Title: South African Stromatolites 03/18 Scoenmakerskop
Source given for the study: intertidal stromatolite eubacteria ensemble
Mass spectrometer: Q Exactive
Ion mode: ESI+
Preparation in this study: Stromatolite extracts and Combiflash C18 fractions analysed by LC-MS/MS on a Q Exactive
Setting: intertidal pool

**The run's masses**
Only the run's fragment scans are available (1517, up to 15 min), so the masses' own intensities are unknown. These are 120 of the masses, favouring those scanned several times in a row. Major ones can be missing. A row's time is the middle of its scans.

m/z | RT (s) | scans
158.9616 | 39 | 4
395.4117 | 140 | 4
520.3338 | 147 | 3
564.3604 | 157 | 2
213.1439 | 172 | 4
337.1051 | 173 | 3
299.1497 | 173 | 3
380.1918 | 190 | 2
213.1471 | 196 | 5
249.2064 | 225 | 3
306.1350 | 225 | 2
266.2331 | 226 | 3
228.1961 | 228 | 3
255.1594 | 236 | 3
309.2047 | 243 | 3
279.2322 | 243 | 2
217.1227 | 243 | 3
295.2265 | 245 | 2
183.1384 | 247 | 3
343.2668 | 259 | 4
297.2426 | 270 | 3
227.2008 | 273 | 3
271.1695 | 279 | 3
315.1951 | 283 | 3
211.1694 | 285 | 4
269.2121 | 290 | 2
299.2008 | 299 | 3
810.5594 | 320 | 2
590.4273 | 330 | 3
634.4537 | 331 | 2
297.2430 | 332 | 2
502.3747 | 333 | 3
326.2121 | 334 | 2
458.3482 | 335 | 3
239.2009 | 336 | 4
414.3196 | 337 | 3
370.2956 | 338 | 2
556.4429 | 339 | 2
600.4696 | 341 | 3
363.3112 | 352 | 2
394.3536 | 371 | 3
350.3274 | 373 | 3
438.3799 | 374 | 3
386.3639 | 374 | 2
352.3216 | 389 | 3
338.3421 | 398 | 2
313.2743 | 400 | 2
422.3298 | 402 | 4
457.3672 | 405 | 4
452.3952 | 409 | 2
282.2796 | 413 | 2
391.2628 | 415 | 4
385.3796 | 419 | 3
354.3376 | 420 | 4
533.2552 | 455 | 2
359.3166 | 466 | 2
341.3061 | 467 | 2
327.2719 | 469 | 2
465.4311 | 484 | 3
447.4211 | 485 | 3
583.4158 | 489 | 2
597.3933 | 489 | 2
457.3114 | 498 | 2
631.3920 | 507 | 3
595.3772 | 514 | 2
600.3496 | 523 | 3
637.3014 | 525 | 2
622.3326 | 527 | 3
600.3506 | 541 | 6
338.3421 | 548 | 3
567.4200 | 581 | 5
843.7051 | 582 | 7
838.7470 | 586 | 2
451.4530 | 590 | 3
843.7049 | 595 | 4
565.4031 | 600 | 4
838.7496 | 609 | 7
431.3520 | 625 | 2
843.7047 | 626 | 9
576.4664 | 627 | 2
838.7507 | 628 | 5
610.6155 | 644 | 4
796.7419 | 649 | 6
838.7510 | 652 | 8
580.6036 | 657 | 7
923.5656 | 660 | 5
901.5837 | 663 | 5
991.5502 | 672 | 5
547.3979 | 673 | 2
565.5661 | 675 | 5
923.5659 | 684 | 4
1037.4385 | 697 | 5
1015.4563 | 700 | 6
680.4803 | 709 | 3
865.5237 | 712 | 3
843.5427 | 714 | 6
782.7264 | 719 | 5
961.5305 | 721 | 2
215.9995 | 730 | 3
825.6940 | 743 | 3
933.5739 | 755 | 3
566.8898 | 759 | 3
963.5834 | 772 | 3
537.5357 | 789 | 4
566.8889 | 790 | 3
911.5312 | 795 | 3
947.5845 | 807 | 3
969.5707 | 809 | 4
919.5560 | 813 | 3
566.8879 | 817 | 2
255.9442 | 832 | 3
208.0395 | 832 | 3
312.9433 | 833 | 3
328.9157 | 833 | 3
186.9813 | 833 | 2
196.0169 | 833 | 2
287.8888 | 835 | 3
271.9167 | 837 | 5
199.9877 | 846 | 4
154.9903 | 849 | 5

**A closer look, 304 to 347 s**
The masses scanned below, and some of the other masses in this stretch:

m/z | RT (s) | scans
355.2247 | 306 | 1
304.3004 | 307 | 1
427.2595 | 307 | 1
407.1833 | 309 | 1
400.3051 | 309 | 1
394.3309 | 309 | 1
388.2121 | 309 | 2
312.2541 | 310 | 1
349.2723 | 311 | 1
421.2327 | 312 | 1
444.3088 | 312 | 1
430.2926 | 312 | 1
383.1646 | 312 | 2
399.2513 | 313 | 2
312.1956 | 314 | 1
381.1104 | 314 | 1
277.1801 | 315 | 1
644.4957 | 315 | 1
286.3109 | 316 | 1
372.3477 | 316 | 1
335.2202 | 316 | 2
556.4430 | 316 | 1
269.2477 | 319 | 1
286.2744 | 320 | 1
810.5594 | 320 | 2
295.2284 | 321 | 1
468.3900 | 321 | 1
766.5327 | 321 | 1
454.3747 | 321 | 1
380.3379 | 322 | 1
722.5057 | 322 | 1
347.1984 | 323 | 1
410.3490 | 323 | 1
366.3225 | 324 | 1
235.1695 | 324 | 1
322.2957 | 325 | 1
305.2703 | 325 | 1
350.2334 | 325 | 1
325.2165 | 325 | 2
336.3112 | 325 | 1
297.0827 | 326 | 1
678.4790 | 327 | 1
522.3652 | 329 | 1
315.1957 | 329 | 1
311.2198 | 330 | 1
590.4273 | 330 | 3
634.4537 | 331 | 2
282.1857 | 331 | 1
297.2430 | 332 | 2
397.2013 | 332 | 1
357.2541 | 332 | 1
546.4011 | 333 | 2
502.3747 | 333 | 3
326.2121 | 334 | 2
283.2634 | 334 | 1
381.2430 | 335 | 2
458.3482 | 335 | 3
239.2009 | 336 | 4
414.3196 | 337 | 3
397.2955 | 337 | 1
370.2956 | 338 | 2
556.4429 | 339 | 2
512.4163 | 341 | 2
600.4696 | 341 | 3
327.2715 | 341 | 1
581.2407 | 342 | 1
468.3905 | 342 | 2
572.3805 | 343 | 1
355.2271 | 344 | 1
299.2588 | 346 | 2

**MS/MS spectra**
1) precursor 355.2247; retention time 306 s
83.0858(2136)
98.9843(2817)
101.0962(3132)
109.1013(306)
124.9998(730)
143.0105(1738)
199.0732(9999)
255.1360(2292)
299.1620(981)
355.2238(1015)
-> Likely formula C16H35O6P ([M+H]+, ion C16H36O6P+). Estimated probability 0.98. Likely class: Organic phosphoric acids and derivatives.
Annotated peaks: 355.2238 C16H36O6P+ (precursor); 299.1620 C12H28O6P+ (loss of C4H8); 255.1360 C10H24O5P+; 199.0732 C6H16O5P+; 143.0105 C2H8O5P+; 124.9998 C2H6O4P+; 101.0962 C6H13O+; 98.9843 H4O4P+; 83.0858 C6H11+
Chance of each structure for C16H35O6P [M+H]+: 0.22 CCCCOCCOP(=O)(OCCCC)OCCOCCCC (in silico); 0.78 none of these

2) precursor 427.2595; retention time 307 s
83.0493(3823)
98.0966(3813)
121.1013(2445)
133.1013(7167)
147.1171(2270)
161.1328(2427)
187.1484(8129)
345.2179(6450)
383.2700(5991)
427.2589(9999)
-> Likely formula C25H34N2O4 ([M+H]+, ion C25H35N2O4+). Estimated probability 0.78.
Annotated peaks: 427.2589 C25H35N2O4+ (precursor); 383.2700 C24H35N2O2+ (loss of CO2); 345.2179 C20H29N2O3+ (loss of C5H6O); 187.1484 C14H19+; 161.1328 C12H17+; 147.1171 C11H15+; 133.1013 C10H13+; 121.1013 C9H13+; 98.0966 C6H12N+; 83.0493 C5H7O+

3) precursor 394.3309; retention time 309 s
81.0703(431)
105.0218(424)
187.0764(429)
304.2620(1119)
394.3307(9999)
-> Tentative composition C22H45NNaO3+. This ion alone may not settle the call. Estimated probability 0.81.
Annotated peaks: 394.3307 C22H45NNaO3+ (precursor); 304.2620 C18H35NNaO+ (loss of C4H10O2); 81.0703 C6H9+

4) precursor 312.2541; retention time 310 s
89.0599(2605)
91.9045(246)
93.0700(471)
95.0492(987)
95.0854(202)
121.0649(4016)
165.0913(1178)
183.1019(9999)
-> The ion is C18H34NO3+. Estimated probability 0.98.
Annotated peaks: 183.1019 C10H15O3+; 165.0913 C10H13O2+; 121.0649 C8H9O+; 95.0492 C6H7O+; 93.0700 C7H9+

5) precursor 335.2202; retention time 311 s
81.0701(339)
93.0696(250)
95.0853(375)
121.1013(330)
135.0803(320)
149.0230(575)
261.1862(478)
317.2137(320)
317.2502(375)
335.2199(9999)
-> Tentative composition C18H32NaO4+. Estimated probability 0.54.
Annotated peaks: 335.2199 C18H32NaO4+ (precursor); 261.1862 C17H25O2+; 135.0803 C9H11O+; 121.1013 C9H13+; 95.0853 C7H11+; 93.0696 C7H9+; 81.0701 C6H9+

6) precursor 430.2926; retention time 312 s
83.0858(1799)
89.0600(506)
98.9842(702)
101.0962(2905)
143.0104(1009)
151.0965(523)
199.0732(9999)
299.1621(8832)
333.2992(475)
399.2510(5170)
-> Tentative composition C19H45NO7P+. Estimated probability 0.61.
Annotated peaks: 399.2510 C18H40O7P+ (loss of CH5N); 333.2992 C19H41O4+ (loss of H4NO3P); 299.1621 C12H28O6P+; 199.0732 C6H16O5P+; 151.0965 C6H15O4+; 143.0104 C2H8O5P+; 101.0962 C6H13O+; 98.9842 H4O4P+; 89.0600 C4H9O2+; 83.0858 C6H11+

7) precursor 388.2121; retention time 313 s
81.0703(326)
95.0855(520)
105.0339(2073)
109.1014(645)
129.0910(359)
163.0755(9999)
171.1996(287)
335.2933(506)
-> Tentative composition C22H30NO5+. Estimated probability 0.74.
Annotated peaks: 163.0755 C10H11O2+; 109.1014 C8H13+; 105.0339 C7H5O+; 95.0855 C7H11+

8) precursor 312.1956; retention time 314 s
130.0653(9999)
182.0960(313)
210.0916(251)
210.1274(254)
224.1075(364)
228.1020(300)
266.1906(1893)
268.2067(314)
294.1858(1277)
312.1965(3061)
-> The ion is C20H26NO2+. Estimated probability 0.99. Likely class: Indoles and derivatives.
Annotated peaks: 312.1965 C20H26NO2+ (precursor); 294.1858 C20H24NO+ (loss of H2O); 266.1906 C19H24N+ (loss of CH2O2); 130.0653 C9H8N+

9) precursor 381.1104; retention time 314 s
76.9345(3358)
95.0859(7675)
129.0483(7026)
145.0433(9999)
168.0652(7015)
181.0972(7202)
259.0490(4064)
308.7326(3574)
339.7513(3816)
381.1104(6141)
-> Tentative composition C20H22KO5+. This ion alone may not settle the call.

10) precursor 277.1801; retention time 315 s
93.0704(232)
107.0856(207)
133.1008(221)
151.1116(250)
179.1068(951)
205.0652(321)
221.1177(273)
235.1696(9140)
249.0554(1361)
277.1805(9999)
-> Likely formula C17H24O3 ([M+H]+, ion C17H25O3+). Estimated probability 0.70.
Annotated peaks: 277.1805 C17H25O3+ (precursor); 235.1696 C15H23O2+ (loss of C2H2O); 179.1068 C11H15O2+ (loss of C6H10O)
Chance of each structure for C17H24O3 [M+H]+: 0.37 (2,6-ditert-butyl-4-formylphenyl) acetate, CC(=O)Oc1c(C(C)(C)C)cc(C=O)cc1C(C)(C)C; 0.05 (3,6-ditert-butyl-2-formylphenyl) acetate, CC(=O)Oc1c(C(C)(C)C)ccc(C(C)(C)C)c1C=O; 0.04 (2,4-ditert-butyl-6-formylphenyl) acetate, CC(=O)Oc1c(C=O)cc(C(C)(C)C)cc1C(C)(C)C; 0.54 none of these

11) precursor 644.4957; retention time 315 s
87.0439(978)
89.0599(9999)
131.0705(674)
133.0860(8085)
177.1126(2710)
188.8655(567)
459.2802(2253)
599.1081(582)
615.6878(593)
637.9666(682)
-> Likely formula C32H66O11 ([M+NH4]+, ion C32H70NO11+). Estimated probability 0.89. Likely class: Organooxygen compounds.
Annotated peaks: 459.2802 C20H43O11+; 177.1126 C8H17O4+; 133.0860 C6H13O3+; 131.0705 C6H11O3+; 89.0599 C4H9O2+; 87.0439 C4H7O2+
Chance of each structure for C32H66O11 [M+NH4]+: 0.37 CCCCCCCCCCCCOCCOCCOCCOCCOCCOCCOCCOCCOCCOCCO; 0.06 CC(C)CC(C)CC(CC(C)C)OCCOCCOCCOCCOCCOCCOCCOCCOCCOCCO; 0.04 CCCCCCCCCCC(C)OCCOCCOCCOCCOCCOCCOCCOCCOCCOCCO (in silico); 0.53 none of these

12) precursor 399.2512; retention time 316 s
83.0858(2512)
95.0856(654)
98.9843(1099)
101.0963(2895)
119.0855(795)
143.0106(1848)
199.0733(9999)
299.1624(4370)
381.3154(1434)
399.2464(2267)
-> Tentative: Tri(butoxyethyl)phosphate (C18H39O7P, [M+H]+), CCCCOCCOP(=O)(OCCOCCCC)OCCOCCCC, or a close isomer. (Organic acids and derivatives > Organic phosphoric acids and derivatives).
Annotated peaks: 399.2464 C18H40O7P+ (precursor); 299.1624 C12H28O6P+; 199.0733 C6H16O5P+; 143.0106 C2H8O5P+; 101.0963 C6H13O+; 98.9843 H4O4P+; 83.0858 C6H11+

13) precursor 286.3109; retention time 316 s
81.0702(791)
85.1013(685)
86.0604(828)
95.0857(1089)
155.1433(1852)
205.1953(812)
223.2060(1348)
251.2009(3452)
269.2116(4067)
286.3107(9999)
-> Tentative composition C18H40NO+. This spectrum alone may not be enough to confirm it.

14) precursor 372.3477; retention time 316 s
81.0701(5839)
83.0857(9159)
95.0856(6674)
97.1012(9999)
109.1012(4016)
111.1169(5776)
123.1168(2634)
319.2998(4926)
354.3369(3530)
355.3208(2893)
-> The ion is C22H46NO3+. Estimated probability 1.00.
Annotated peaks: 355.3208 C22H43O3+ (loss of NH3); 354.3369 C22H44NO2+ (loss of H2O); 319.2998 C22H39O+ (loss of 2 H2O + NH3); 123.1168 C9H15+; 111.1169 C8H15+; 109.1012 C8H13+; 97.1012 C7H13+; 95.0856 C7H11+; 83.0857 C6H11+; 81.0701 C6H9+

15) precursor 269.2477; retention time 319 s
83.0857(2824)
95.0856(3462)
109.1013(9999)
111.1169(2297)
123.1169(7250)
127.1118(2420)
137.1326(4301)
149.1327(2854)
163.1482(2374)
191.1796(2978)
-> The ion is C17H33O2+. Estimated probability 1.00.
Annotated peaks: 191.1796 C14H23+; 137.1326 C10H17+; 127.1118 C8H15O+; 123.1169 C9H15+; 111.1169 C8H15+; 109.1013 C8H13+; 95.0856 C7H11+; 83.0857 C6H11+

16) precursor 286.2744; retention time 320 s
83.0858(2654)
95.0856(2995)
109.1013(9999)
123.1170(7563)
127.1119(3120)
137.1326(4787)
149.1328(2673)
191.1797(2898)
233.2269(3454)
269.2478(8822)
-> Likely formula C17H32O2 ([M+NH4]+, ion C17H36NO2+). Estimated probability 0.95.
Annotated peaks: 269.2478 C17H33O2+ (loss of NH3); 233.2269 C17H29+ (loss of 2 H2O + NH3); 191.1797 C14H23+; 149.1328 C11H17+; 137.1326 C10H17+; 127.1119 C8H15O+; 123.1170 C9H15+; 109.1013 C8H13+; 95.0856 C7H11+; 83.0858 C6H11+

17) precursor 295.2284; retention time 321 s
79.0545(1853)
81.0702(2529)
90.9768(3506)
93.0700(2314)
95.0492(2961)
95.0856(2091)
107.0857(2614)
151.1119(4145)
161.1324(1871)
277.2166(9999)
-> Likely formula C18H30O3 ([M+H]+, ion C18H31O3+). Estimated probability 0.96.
Annotated peaks: 277.2166 C18H29O2+ (loss of H2O); 161.1324 C12H17+; 151.1119 C10H15O+; 107.0857 C8H11+; 95.0856 C7H11+; 95.0492 C6H7O+; 93.0700 C7H9+; 81.0702 C6H9+; 79.0545 C6H7+

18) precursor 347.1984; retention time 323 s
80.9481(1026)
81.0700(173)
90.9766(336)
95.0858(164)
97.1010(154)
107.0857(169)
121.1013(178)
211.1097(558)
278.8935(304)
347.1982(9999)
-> The ion is C22H28NaO2+. This ion alone may not settle the call.

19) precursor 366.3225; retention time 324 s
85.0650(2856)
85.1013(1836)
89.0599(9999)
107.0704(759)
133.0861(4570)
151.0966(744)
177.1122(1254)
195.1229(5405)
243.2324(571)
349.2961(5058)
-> Likely formula C19H40O5 ([M+NH4]+, ion C19H44NO5+). Estimated probability 0.97.
Annotated peaks: 349.2961 C19H41O5+ (loss of NH3); 195.1229 C8H19O5+; 151.0966 C6H15O4+; 107.0704 C4H11O3+; 85.1013 C6H13+; 85.0650 C5H9O+
Chance of each structure for C19H40O5 [M+NH4]+: 0.49 2-[2-[2-(2-undecoxyethoxy)ethoxy]ethoxy]ethanol, CCCCCCCCCCCOCCOCCOCCOCCO; 0.51 none of these

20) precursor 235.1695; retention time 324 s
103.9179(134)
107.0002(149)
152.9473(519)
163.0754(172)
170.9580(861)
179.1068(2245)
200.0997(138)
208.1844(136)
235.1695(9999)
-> Tentatively 3,5-Ditert-butyl-4-hydroxybenzaldehyde, CC(C)(C)c1cc(C=O)cc(C(C)(C)C)c1O (C15H22O2, [M+H]+). Estimated probability 0.63.
Annotated peaks: 235.1695 C15H23O2+ (precursor); 179.1068 C11H15O2+ (loss of C4H8); 163.0754 C10H11O2+ (loss of C5H12)
Chance of each structure for C15H22O2 [M+H]+: 0.63 3,5-Ditert-butyl-4-hydroxybenzaldehyde, CC(C)(C)c1cc(C=O)cc(C(C)(C)C)c1O; 0.16 3,5-Di-tert-butylsalicylaldehyde, CC(C)(C)c1cc(C=O)c(O)c(C(C)(C)C)c1; 0.21 none of these

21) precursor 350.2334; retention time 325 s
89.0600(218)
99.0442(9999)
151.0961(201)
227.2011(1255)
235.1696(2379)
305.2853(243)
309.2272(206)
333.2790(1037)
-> The ion is C20H32NO4+. Estimated probability 0.98.
Annotated peaks: 235.1696 C15H23O2+; 227.2011 C14H27O2+; 99.0442 C5H7O2+

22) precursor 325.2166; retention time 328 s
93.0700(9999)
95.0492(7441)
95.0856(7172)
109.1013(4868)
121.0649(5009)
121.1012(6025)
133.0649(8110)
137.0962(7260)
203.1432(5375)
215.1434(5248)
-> The ion is C22H29O2+. Estimated probability 1.00.
Annotated peaks: 215.1434 C15H19O+; 203.1432 C14H19O+; 137.0962 C9H13O+; 133.0649 C9H9O+; 121.1012 C9H13+; 121.0649 C8H9O+; 109.1013 C8H13+; 95.0856 C7H11+; 95.0492 C6H7O+; 93.0700 C7H9+

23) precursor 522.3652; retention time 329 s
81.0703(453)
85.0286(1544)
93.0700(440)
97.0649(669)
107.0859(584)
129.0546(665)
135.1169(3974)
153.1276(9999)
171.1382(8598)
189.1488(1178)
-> [M+NH4]+ of C26H48O9; probably Rha-C10-C10, CCCCCCCC(CC(=O)O)OC(=O)CC(CCCCCCC)OC1OC(C)C(O)C(O)C1O or a near isomer. Estimated probability 0.76. Likely class: Fatty Acyls.
Annotated peaks: 189.1488 C10H21O3+; 171.1382 C10H19O2+; 153.1276 C10H17O+; 135.1169 C10H15+; 129.0546 C6H9O3+; 107.0859 C8H11+; 97.0649 C6H9O+; 93.0700 C7H9+; 85.0286 C4H5O2+; 81.0703 C6H9+

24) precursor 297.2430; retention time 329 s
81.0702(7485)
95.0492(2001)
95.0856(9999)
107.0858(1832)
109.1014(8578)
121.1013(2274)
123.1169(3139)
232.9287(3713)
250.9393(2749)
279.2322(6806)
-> The ion is C18H33O3+. Estimated probability 1.00.
Annotated peaks: 279.2322 C18H31O2+ (loss of H2O); 123.1169 C9H15+; 121.1013 C9H13+; 109.1014 C8H13+; 107.0858 C8H11+; 95.0856 C7H11+; 95.0492 C6H7O+; 81.0702 C6H9+

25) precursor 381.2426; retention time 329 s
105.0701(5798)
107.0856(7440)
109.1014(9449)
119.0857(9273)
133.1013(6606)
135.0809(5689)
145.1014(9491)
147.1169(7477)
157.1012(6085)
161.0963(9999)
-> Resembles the [M+H]+ spectrum of Drospirenone (CC12CCC(=O)C=C1C1CC1C1C2CCC2(C)C1C1CC1C21CCC(=O)O1, m/z 367.2268); the precursor differs by +CH2. Likely C25H32O3, observed as [M+H]+. Treat the relationship as a lead only.
Annotated peaks: 161.0963 C11H13O+; 157.1012 C12H13+; 147.1169 C11H15+; 145.1014 C11H13+; 135.0809 C9H11O+; 133.1013 C10H13+; 119.0857 C9H11+; 109.1014 C8H13+; 107.0856 C8H11+; 105.0701 C8H9+

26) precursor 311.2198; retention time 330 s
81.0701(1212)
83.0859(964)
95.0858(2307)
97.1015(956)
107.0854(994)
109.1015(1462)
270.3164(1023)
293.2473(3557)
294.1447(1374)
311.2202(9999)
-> Fragments with one fitting formula: 109.1015 C8H13+, 107.0854 C8H11+, 97.1015 C7H13+, 95.0858 C7H11+, 83.0859 C6H11+, 81.0701 C6H9+. No confident formula. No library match.

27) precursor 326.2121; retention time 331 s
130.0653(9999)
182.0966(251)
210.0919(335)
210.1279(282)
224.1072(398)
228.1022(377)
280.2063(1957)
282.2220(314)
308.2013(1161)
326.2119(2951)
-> The ion is C21H28NO2+. Estimated probability 0.95. Likely class: Indoles and derivatives.
Annotated peaks: 326.2119 C21H28NO2+ (precursor); 308.2013 C21H26NO+ (loss of H2O); 280.2063 C20H26N+ (loss of CH2O2); 130.0653 C9H8N+

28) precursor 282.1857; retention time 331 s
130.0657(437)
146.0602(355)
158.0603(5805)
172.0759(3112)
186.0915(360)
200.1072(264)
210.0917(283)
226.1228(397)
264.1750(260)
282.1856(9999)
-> Likely formula C19H23NO ([M+H]+, ion C19H24NO+). Estimated probability 0.96.
Annotated peaks: 282.1856 C19H24NO+ (precursor); 264.1750 C19H22N+ (loss of H2O); 226.1228 C15H16NO+ (loss of C4H8); 210.0917 C14H12NO+ (loss of C5H12); 200.1072 C13H14NO+ (loss of C6H10); 186.0915 C12H12NO+ (loss of C7H12); 172.0759 C11H10NO+; 158.0603 C10H8NO+; 146.0602 C9H8NO+; 130.0657 C9H8N+

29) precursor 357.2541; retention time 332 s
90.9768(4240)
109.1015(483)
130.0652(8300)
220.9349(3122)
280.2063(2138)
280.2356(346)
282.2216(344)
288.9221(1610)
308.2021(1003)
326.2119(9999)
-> Tentative composition C22H33N2O2+. Estimated probability 0.89.
Annotated peaks: 326.2119 C21H28NO2+ (loss of CH5N); 308.2021 C21H26NO+; 280.2063 C20H26N+ (loss of C2H7NO2); 130.0652 C9H8N+; 109.1015 C8H13+

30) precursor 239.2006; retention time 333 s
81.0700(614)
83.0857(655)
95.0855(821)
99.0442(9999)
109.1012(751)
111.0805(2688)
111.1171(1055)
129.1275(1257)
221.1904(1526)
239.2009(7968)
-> The ion is C15H27O2+. Estimated probability 1.00.
Annotated peaks: 239.2009 C15H27O2+ (precursor); 221.1904 C15H25O+ (loss of H2O); 129.1275 C8H17O+; 111.1171 C8H15+; 111.0805 C7H11O+; 109.1012 C8H13+; 99.0442 C5H7O2+; 95.0855 C7H11+; 83.0857 C6H11+; 81.0700 C6H9+

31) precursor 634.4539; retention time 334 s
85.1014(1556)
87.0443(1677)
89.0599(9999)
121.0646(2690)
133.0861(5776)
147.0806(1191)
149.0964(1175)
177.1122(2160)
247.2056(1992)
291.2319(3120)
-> Formula C33H60O10, ion [M+NH4]+. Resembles Nonoxynol-9 (CCCCCCCCCc1ccc(OCCOCCOCCOCCOCCOCCOCCOCCOCCO)cc1) but not peak for peak; possibly an isomer. Belongs to Benzenoids > Phenol ethers.
Annotated peaks: 291.2319 C19H31O2+; 247.2056 C17H27O+; 177.1122 C8H17O4+; 149.0964 C10H13O+; 147.0806 C10H11O+; 133.0861 C6H13O3+; 121.0646 C8H9O+; 89.0599 C4H9O2+; 87.0443 C4H7O2+; 85.1014 C6H13+

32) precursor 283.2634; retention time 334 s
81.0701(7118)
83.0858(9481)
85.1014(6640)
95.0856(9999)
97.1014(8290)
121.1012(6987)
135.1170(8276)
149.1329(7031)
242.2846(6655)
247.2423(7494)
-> The ion is C18H35O2+. Estimated probability 1.00.
Annotated peaks: 247.2423 C18H31+ (loss of 2 H2O); 149.1329 C11H17+; 135.1170 C10H15+; 121.1012 C9H13+; 97.1014 C7H13+; 95.0856 C7H11+; 85.1014 C6H13+; 83.0858 C6H11+; 81.0701 C6H9+

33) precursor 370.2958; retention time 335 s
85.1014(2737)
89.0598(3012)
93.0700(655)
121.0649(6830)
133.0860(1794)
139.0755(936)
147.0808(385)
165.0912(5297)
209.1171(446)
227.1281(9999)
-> Likely formula C21H36O4 ([M+NH4]+, ion C21H40NO4+). Estimated probability 0.99. Likely class: Phenol ethers.
Annotated peaks: 227.1281 C12H19O4+; 165.0912 C10H13O2+; 139.0755 C8H11O2+; 121.0649 C8H9O+; 93.0700 C7H9+; 85.1014 C6H13+
Chance of each structure for C21H36O4 [M+NH4]+: 0.29 CCCCCCC(C)(C)c1ccc(OCCOCCOCCO)cc1; 0.71 none of these

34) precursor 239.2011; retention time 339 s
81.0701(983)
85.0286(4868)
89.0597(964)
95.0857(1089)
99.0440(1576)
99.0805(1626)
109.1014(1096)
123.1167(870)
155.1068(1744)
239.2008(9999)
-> The ion is C15H27O2+. Estimated probability 1.00.
Annotated peaks: 239.2008 C15H27O2+ (precursor); 155.1068 C9H15O2+ (loss of C6H12); 123.1167 C9H15+; 109.1014 C8H13+; 99.0805 C6H11O+; 99.0440 C5H7O2+; 95.0857 C7H11+; 85.0286 C4H5O2+; 81.0701 C6H9+

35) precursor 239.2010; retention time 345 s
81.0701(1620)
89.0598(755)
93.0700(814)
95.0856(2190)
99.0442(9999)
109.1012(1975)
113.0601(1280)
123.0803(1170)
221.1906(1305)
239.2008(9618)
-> The ion is C15H27O2+. Estimated probability 1.00.
Annotated peaks: 239.2008 C15H27O2+ (precursor); 221.1906 C15H25O+ (loss of H2O); 123.0803 C8H11O+; 113.0601 C6H9O2+; 109.1012 C8H13+; 99.0442 C5H7O2+; 95.0856 C7H11+; 93.0700 C7H9+; 81.0701 C6H9+

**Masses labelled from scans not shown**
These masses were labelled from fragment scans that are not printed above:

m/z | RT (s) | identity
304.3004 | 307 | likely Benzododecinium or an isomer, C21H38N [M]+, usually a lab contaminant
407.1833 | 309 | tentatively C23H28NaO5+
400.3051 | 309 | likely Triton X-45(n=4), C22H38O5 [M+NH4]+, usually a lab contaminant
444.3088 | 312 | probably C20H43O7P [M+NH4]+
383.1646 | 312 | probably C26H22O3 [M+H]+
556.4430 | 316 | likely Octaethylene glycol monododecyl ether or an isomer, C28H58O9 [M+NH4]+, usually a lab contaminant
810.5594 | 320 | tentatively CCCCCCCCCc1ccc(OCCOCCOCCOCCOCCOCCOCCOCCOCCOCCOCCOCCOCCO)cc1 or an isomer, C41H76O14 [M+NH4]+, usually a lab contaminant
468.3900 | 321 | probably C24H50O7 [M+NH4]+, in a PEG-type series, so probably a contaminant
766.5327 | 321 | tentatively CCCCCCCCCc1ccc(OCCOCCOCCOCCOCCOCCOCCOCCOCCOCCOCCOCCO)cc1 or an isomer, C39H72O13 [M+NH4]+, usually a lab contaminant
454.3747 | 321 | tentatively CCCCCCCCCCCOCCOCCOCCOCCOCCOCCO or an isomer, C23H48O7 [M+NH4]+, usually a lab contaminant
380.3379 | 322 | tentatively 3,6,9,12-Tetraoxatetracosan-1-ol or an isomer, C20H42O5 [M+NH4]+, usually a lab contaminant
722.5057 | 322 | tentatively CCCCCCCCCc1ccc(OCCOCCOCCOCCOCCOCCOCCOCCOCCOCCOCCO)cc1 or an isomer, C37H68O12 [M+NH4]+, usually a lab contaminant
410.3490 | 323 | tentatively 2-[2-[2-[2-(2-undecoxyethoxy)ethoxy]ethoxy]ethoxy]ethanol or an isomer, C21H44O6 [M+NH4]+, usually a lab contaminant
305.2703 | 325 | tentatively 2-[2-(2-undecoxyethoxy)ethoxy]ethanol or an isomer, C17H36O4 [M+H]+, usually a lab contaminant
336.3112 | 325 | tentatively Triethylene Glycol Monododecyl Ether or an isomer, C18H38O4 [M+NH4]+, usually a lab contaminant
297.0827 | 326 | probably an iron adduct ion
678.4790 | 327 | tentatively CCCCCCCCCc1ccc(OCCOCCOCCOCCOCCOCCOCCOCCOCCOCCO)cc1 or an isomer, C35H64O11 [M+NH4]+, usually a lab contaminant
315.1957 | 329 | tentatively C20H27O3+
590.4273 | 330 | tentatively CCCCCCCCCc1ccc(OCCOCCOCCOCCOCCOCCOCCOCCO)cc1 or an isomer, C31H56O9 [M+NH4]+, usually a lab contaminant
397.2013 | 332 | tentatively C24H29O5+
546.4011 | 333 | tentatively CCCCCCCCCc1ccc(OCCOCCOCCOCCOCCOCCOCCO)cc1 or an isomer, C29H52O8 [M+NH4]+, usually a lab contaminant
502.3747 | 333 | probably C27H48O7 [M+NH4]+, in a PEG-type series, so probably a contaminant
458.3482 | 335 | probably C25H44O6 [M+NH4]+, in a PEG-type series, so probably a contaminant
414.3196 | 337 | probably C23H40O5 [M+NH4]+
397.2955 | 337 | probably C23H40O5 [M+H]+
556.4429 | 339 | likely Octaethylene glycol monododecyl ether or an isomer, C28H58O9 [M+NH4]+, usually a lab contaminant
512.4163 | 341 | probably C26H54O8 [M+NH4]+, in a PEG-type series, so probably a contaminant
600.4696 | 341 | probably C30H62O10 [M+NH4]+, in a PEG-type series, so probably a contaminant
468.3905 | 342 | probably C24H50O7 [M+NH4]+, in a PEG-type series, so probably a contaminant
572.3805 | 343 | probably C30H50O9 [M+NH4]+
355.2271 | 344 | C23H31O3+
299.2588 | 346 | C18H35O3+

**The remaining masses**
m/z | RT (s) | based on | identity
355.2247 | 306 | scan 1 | probably C16H35O6P [M+H]+
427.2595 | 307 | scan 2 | probably C25H34N2O4 [M+H]+
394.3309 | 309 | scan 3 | tentatively C22H45NNaO3+
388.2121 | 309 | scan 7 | tentatively C22H30NO5+
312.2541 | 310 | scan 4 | C18H34NO3+
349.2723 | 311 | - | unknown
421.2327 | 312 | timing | probably [M+Na]+ of the molecule that gives 399.2513 (tentatively Tri(butoxyethyl)phosphate or an isomer), usually a lab contaminant
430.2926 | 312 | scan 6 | tentatively C19H45NO7P+
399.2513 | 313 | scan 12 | tentatively Tri(butoxyethyl)phosphate or an isomer, C18H39O7P [M+H]+, usually a lab contaminant
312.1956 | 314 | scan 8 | C20H26NO2+
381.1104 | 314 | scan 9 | tentatively C20H22KO5+
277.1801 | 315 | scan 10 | probably C17H24O3 [M+H]+
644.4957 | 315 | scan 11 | probably C32H66O11 [M+NH4]+, in a PEG-type series, so probably a contaminant
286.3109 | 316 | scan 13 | tentatively C18H40NO+
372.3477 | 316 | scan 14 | C22H46NO3+
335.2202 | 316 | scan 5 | tentatively C18H32NaO4+
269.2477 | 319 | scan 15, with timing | probably [M+H]+ of the molecule that gives 286.2744 (C17H32O2)
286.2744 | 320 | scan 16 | probably C17H32O2 [M+NH4]+
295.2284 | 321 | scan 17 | probably C18H30O3 [M+H]+
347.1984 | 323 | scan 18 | probably C22H28NaO2+
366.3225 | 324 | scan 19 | probably C19H40O5 [M+NH4]+
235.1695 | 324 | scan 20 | tentatively 3,5-Ditert-butyl-4-hydroxybenzaldehyde, C15H22O2 [M+H]+, usually a lab contaminant
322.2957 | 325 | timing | probably [M+NH4]+ of the molecule that gives 305.2703 (tentatively 2-[2-(2-undecoxyethoxy)ethoxy]ethanol or an isomer), usually a lab contaminant
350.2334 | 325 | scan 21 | C20H32NO4+
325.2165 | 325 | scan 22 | C22H29O2+
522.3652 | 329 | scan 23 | likely Rha-C10-C10 or an isomer, C26H48O9 [M+NH4]+
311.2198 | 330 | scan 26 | unknown
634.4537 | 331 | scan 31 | tentatively Nonoxynol-9 or an isomer, C33H60O10 [M+NH4]+, usually a lab contaminant
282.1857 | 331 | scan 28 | probably C19H23NO [M+H]+
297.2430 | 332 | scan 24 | C18H33O3+
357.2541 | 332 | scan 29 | tentatively C22H33N2O2+
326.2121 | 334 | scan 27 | C21H28NO2+
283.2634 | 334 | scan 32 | C18H35O2+
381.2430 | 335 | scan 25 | probably C25H32O3 [M+H]+
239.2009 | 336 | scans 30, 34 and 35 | C15H27O2+
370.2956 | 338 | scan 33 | probably C21H36O4 [M+NH4]+
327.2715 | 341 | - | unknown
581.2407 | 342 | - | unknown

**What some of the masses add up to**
- At 313 s, 2 masses probably come from one molecule, tentatively Tri(butoxyethyl)phosphate or an isomer (C18H39O7P), usually a lab contaminant: 399.2513 [M+H]+ and 421.2327 [M+Na]+.
- At 320 s, 2 masses probably come from one molecule, C17H32O2: 286.2744 [M+NH4]+ and 269.2477 [M+H]+.
- At 325 s, 2 masses probably come from one molecule, tentatively 2-[2-(2-undecoxyethoxy)ethoxy]ethanol or an isomer (C17H36O4), usually a lab contaminant: 305.2703 [M+H]+ and 322.2957 [M+NH4]+.